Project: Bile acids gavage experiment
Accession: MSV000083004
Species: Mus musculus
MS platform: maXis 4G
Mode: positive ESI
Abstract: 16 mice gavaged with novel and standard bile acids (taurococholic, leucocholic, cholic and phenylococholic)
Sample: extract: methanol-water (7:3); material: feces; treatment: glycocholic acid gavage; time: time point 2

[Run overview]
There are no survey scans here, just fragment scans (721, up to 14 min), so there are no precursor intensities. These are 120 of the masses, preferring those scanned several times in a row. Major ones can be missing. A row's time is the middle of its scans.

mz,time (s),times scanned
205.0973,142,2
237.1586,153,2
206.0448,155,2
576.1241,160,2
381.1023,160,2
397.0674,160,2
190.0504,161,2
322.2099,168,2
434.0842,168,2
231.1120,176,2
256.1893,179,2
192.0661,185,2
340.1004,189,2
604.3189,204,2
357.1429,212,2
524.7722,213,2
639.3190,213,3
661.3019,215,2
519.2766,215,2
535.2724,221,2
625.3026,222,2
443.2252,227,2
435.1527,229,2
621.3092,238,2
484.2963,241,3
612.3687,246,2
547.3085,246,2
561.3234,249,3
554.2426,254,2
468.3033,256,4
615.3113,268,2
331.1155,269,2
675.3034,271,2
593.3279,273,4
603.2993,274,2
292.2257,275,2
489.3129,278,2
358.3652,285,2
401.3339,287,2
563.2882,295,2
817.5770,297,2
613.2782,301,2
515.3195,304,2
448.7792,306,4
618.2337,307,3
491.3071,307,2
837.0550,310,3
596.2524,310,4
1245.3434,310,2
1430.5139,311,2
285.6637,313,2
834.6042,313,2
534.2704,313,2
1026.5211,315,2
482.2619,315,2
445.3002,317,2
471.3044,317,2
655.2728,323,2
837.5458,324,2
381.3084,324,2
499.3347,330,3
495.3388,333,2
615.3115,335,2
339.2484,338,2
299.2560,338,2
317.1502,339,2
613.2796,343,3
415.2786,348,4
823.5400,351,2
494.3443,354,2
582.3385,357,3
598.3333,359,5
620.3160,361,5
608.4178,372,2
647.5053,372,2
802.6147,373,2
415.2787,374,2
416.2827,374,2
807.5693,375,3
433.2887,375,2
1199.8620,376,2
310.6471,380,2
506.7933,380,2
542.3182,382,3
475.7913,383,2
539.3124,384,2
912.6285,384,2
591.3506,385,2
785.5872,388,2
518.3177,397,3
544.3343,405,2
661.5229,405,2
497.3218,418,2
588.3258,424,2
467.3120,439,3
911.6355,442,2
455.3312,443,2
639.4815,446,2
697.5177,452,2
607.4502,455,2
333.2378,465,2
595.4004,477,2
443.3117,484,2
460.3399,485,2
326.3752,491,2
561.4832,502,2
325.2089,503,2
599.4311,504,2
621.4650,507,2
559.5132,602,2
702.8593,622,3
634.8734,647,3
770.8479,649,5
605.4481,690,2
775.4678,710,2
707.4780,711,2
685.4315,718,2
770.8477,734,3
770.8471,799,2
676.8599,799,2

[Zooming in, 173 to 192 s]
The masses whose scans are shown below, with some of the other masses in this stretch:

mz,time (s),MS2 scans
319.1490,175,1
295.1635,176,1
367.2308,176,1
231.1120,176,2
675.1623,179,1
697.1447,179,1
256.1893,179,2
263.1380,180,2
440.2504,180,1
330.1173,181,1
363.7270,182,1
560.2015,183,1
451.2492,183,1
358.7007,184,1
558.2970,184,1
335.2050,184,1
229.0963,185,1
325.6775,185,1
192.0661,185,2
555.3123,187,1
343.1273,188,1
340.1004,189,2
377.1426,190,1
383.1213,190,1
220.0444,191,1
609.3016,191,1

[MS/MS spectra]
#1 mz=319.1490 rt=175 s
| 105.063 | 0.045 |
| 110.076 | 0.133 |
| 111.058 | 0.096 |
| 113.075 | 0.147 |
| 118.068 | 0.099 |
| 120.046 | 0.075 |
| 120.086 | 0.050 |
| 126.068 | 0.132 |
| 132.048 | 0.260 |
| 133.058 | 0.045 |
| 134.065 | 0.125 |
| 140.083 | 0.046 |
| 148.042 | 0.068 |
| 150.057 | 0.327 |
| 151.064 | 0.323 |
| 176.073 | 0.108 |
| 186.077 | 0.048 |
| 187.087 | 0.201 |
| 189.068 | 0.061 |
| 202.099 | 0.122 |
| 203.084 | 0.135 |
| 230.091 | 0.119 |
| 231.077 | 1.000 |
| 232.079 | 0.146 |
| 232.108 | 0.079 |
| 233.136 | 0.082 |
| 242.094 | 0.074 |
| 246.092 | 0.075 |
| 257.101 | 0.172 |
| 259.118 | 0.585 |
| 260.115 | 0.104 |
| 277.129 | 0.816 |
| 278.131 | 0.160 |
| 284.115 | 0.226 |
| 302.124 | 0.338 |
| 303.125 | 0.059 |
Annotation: Ion C14H19N6O3+, likely [M+H]+ of C14H18N6O3; structure open. A better scan would help confirm this. (p = 0.72).
Peak assignments: 140.083 C6H10N3O+ (loss of C8H9N3O2); 151.064 C8H9NO2+•; 186.077 C9H8N5+ (loss of C5H11NO3); 187.087 C11H11N2O+ (loss of C3H8N4O2); 189.068 C10H9N2O2+ (loss of C4H10N4O); 231.077 C12H11N2O3+ (loss of C2H8N4); 232.108 C12H14N3O2+ (loss of C2H5N3O); 242.094 C13H12N3O2+ (loss of CH7N3O); 259.118 C13H15N4O2+ (loss of CH4N2O); 260.115 C12H14N5O2+ (loss of C2H5NO); 277.129 C13H17N4O3+ (loss of CH2N2); 284.115 C14H14N5O2+ (loss of H2O + NH3); 302.124 C14H16N5O3+ (loss of NH3)

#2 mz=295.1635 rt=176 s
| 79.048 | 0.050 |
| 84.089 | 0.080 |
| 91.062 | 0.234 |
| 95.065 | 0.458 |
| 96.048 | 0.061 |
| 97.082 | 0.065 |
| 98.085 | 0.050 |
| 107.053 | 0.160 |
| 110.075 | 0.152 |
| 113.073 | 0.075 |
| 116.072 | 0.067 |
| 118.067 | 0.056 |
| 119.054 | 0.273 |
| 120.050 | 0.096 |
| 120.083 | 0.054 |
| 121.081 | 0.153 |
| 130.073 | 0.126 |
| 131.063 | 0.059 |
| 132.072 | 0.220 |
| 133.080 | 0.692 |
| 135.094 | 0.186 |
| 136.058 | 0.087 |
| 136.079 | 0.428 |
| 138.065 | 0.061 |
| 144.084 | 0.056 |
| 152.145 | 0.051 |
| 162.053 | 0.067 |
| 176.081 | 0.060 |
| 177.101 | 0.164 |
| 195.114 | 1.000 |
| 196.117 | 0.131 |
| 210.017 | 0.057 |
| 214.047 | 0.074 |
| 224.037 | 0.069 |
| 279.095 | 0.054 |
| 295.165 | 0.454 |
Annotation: Ion C15H23N2O4+, likely [M+H]+ of C15H22N2O4; structure open. Some main peaks are unassigned, so the spectrum may be mixed.

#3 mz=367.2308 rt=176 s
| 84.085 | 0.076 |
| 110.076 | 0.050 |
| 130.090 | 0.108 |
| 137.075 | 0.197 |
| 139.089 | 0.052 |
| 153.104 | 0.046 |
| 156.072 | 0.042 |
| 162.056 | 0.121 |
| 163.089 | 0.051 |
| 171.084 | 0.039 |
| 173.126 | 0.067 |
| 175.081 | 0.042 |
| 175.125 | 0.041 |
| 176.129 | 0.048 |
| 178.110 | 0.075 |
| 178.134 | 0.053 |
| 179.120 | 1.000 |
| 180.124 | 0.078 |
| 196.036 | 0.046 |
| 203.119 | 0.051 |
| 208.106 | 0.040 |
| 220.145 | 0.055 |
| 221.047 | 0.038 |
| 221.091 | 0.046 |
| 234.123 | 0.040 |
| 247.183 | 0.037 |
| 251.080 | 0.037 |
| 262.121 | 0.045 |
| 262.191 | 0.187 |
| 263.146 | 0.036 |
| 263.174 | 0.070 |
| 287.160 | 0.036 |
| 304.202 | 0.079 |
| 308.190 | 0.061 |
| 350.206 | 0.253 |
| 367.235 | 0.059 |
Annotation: Tentative composition C18H31N4O4+. A better scan would help confirm this. Some main peaks are unassigned, so the spectrum may be mixed.

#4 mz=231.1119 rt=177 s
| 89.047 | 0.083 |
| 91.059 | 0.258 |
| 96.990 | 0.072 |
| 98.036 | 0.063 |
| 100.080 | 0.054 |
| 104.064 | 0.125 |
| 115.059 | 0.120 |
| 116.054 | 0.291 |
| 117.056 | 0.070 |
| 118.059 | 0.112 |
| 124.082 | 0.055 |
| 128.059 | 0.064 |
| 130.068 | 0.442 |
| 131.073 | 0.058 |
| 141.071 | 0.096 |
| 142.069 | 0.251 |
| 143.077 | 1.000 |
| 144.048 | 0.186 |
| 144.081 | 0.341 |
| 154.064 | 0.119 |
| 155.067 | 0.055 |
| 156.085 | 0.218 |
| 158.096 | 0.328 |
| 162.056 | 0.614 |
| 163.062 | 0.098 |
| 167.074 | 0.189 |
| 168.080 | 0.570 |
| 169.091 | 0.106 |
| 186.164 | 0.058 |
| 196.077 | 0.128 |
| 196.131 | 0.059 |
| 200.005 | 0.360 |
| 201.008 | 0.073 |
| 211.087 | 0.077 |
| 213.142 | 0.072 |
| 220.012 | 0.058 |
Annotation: Ion C13H15N2O2+, likely [M+H]+ of C13H14N2O2; structure open. Some main peaks are unassigned, so the spectrum may be mixed.

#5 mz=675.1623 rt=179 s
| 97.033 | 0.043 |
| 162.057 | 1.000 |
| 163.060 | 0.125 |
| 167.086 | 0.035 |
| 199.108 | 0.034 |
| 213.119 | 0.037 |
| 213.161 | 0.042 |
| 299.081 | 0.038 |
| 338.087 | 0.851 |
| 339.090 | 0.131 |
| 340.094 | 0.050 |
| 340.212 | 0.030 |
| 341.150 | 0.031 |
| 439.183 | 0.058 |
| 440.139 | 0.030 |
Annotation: Tentative composition C30H31N2O16+.

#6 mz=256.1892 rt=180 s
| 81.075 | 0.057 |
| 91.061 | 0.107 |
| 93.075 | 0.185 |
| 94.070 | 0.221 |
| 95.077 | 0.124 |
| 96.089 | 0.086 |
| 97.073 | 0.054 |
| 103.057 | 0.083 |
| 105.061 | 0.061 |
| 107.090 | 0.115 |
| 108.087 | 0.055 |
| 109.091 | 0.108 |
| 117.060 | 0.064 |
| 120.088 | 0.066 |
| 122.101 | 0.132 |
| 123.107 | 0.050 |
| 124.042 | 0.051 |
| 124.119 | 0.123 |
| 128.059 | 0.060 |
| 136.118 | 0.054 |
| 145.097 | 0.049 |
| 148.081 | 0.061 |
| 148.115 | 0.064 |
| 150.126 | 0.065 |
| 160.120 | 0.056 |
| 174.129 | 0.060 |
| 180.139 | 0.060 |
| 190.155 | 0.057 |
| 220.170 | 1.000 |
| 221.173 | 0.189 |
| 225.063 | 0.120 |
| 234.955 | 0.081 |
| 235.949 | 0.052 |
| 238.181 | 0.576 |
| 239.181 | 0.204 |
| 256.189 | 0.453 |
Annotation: Ion formula C14H26NO3+; adduct and structure open. A better scan would help confirm this.

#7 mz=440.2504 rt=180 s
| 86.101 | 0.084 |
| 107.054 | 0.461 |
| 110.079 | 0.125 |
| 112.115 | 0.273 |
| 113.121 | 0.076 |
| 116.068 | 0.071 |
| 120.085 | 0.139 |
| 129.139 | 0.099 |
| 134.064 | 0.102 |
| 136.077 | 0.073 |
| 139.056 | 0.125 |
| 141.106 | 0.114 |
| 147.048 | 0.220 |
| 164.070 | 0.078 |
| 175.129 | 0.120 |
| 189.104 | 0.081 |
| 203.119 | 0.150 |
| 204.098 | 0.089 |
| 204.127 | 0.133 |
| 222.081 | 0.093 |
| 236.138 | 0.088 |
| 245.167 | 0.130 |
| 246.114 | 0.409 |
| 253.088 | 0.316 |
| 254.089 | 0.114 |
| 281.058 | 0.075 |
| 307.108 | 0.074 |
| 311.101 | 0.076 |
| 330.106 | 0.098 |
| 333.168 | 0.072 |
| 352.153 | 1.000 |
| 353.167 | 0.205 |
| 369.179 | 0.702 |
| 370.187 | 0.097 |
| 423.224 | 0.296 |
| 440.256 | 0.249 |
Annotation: Tentative composition C25H34N3O4+. (p = 0.53).
Peak assignments: 129.139 C7H17N2+; 136.077 C8H10NO+; 164.070 C9H10NO2+; 189.104 C11H13N2O+; 203.119 C12H15N2O+; 204.098 C7H14N3O4+; 204.127 C12H16N2O+•; 236.138 C12H18N3O2+; 245.167 C15H21N2O+ (loss of C10H13NO3); 246.114 C14H16NO3+ (loss of C11H18N2O); 253.088 C16H13O3+ (loss of C9H21N3O); 311.101 C17H15N2O4+ (loss of C8H19N); 352.153 C21H22NO4+ (loss of C4H12N2); 369.179 C21H25N2O4+ (loss of C4H9N); 440.256 C25H34N3O4+ (precursor)

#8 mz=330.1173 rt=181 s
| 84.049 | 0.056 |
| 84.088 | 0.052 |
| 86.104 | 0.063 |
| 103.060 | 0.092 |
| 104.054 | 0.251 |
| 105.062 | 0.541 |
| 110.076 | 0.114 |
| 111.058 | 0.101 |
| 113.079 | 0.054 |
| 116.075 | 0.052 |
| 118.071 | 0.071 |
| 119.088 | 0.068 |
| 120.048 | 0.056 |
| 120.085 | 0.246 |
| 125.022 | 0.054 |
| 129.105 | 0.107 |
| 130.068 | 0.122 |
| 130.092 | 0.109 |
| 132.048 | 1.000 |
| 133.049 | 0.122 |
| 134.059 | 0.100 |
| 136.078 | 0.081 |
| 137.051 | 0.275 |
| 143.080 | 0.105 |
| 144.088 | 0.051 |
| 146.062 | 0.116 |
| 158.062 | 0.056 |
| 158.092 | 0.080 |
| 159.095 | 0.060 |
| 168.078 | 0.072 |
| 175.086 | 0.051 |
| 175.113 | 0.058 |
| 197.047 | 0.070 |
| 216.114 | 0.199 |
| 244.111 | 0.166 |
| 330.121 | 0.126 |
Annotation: Tentative composition C15H16N5O4+. A better scan would help confirm this. Some main peaks are unassigned, so the spectrum may be mixed.

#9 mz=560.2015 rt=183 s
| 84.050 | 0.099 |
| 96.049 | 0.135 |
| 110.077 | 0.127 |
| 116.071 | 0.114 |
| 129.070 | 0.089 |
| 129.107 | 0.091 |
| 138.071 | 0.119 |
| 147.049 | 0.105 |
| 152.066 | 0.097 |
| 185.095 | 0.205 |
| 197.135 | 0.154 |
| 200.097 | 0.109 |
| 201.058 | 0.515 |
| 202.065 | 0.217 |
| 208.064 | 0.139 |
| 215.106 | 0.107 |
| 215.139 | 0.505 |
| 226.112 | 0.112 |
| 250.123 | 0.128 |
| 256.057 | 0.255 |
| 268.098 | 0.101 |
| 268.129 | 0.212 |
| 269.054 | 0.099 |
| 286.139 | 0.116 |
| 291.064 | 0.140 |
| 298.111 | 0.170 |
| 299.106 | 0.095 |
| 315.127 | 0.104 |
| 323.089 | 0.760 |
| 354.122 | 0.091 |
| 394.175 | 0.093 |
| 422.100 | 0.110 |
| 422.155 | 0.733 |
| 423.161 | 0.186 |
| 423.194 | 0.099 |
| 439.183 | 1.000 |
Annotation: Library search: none. No confident formula. Low-mass fragments fit 129.070 C10H9+, 116.071 C5H10NO2+.

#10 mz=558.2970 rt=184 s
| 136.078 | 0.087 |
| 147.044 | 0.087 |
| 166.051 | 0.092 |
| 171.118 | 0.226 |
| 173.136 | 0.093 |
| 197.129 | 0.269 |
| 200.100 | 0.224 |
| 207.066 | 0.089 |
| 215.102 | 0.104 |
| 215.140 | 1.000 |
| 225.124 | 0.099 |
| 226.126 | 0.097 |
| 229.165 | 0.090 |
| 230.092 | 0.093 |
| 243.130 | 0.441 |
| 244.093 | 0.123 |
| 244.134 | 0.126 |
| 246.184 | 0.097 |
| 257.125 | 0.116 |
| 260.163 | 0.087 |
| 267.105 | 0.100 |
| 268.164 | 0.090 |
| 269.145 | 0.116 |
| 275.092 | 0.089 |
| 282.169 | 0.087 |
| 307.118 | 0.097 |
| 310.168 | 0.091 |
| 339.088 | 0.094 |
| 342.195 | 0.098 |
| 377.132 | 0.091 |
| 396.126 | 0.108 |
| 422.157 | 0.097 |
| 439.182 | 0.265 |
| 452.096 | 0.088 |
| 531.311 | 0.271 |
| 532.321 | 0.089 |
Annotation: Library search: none. No confident formula. Low-mass fragments fit 171.118 C13H15+.

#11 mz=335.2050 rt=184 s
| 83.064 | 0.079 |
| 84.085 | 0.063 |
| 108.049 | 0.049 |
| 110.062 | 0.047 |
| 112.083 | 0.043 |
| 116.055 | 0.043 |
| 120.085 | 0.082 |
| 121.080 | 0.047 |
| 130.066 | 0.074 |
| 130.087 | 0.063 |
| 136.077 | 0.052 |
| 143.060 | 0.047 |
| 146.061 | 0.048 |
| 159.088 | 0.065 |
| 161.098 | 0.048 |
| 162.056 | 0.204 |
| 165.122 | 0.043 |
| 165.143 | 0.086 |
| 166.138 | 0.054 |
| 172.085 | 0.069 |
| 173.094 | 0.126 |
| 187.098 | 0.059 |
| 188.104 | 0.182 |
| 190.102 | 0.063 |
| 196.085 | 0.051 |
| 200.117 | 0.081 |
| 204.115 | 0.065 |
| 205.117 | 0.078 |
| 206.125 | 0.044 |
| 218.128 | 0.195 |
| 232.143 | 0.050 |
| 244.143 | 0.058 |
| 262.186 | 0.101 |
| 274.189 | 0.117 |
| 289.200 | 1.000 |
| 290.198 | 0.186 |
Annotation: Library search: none. Ranked ion formulas (unconfirmed): C17H27N4O3+ 0.34. Mass differences fit CH2O2 to 289.200. Low-mass fragments fit 130.066 C9H8N+.

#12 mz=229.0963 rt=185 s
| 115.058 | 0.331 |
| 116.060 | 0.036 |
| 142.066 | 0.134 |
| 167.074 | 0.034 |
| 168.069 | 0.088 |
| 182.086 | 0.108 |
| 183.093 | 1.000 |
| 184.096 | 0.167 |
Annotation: Ion C13H13N2O2+, likely [M+H]+ of C13H12N2O2; structure open. A better scan would help confirm this. (p = 0.84).
Peak assignments: 142.066 C10H8N+ (loss of C3H5NO2); 183.093 C12H11N2+ (loss of CH2O2)
Possible structures for C13H12N2O2 [M+H]+ (probability): CC1=NC(C(=O)O)Cc2c1[nH]c1ccccc21: 32%; CC1=NCC(C(=O)O)c2c1[nH]c1ccccc21: 4%; other: 64%

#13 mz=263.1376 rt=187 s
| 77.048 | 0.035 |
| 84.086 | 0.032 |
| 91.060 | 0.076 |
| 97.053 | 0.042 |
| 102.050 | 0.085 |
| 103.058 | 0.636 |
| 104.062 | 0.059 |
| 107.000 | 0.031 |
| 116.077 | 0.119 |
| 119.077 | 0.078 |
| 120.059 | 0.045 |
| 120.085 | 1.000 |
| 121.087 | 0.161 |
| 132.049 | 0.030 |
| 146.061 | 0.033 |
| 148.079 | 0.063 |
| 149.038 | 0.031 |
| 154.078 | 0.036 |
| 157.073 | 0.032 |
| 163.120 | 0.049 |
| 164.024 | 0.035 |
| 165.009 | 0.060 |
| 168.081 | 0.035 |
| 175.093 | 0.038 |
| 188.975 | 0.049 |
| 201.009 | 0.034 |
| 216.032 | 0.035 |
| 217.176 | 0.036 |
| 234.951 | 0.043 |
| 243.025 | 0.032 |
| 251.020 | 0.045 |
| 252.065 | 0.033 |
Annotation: Ion C14H19N2O3+, likely [M+H]+ of C14H18N2O3; structure open. Some main peaks are unassigned, so the spectrum may be mixed.

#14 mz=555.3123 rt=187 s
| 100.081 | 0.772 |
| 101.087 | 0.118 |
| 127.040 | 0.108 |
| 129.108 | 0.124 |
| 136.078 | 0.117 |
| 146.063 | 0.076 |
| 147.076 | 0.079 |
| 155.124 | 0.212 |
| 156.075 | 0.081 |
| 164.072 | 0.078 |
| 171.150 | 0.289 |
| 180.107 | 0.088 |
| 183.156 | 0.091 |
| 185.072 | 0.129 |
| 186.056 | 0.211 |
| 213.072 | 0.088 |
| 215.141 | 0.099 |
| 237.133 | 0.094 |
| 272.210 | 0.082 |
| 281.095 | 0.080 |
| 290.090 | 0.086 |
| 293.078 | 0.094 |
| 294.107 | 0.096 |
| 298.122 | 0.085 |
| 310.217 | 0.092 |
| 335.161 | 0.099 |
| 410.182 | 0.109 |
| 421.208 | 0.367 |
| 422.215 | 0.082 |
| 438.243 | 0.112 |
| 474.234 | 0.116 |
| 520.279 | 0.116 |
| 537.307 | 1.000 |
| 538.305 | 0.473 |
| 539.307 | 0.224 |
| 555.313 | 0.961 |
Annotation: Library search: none. No confident formula. Mass differences fit H2O to 537.307, H2O + NH3 to 520.279. Low-mass fragments fit 147.076 C5H11N2O3+, 127.040 C6H7O3+.

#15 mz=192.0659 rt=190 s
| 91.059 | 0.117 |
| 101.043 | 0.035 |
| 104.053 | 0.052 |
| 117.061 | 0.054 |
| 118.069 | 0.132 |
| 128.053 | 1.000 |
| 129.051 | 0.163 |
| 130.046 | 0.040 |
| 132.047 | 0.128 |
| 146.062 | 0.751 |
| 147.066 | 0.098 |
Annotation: Tentatively N-acetyl-dl-methionine, CSCCC(NC(C)=O)C(=O)O (C7H13NO3S, [M+H]+). (p = 0.51). Class: Carboxylic acids and derivatives.
Peak assignments: 91.059 C4H11S+ (loss of C3H3NO3); 104.053 C4H10NS+ (loss of C3H4O3); 118.069 C5H12NS+ (loss of C2H2O3); 128.053 C6H10NS+ (loss of CH2O2 + H2O); 132.047 C5H10NOS+ (loss of C2H4O2)
Possible structures for C7H13NO3S [M+H]+ (probability): N-acetyl-dl-methionine, CSCCC(NC(C)=O)C(=O)O: 51%; CC(=O)CNC(CCS)C(=O)O: 5%; other: 44%

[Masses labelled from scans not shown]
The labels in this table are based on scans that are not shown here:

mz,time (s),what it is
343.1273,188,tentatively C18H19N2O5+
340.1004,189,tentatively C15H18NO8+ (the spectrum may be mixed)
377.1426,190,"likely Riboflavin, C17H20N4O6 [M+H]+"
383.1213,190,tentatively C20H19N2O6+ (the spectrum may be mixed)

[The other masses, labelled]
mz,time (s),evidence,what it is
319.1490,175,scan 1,probably C14H18N6O3 [M+H]+
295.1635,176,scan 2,probably C15H22N2O4 [M+H]+ (the spectrum may be mixed)
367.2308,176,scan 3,tentatively C18H31N4O4+ (the spectrum may be mixed)
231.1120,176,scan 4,probably C13H14N2O2 [M+H]+ (the spectrum may be mixed)
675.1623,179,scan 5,tentatively C30H31N2O16+
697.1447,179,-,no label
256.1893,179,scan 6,probably C14H26NO3+
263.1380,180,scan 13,probably C14H18N2O3 [M+H]+ (the spectrum may be mixed)
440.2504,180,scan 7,tentatively C25H34N3O4+
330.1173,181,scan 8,tentatively C15H16N5O4+ (the spectrum may be mixed)
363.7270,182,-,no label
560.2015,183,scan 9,no label
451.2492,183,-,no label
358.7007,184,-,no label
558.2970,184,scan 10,no label
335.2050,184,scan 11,no label
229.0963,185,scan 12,probably C13H12N2O2 [M+H]+
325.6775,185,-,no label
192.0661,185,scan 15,"tentatively N-acetyl-dl-methionine, C7H13NO3S [M+H]+"
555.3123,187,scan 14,no label
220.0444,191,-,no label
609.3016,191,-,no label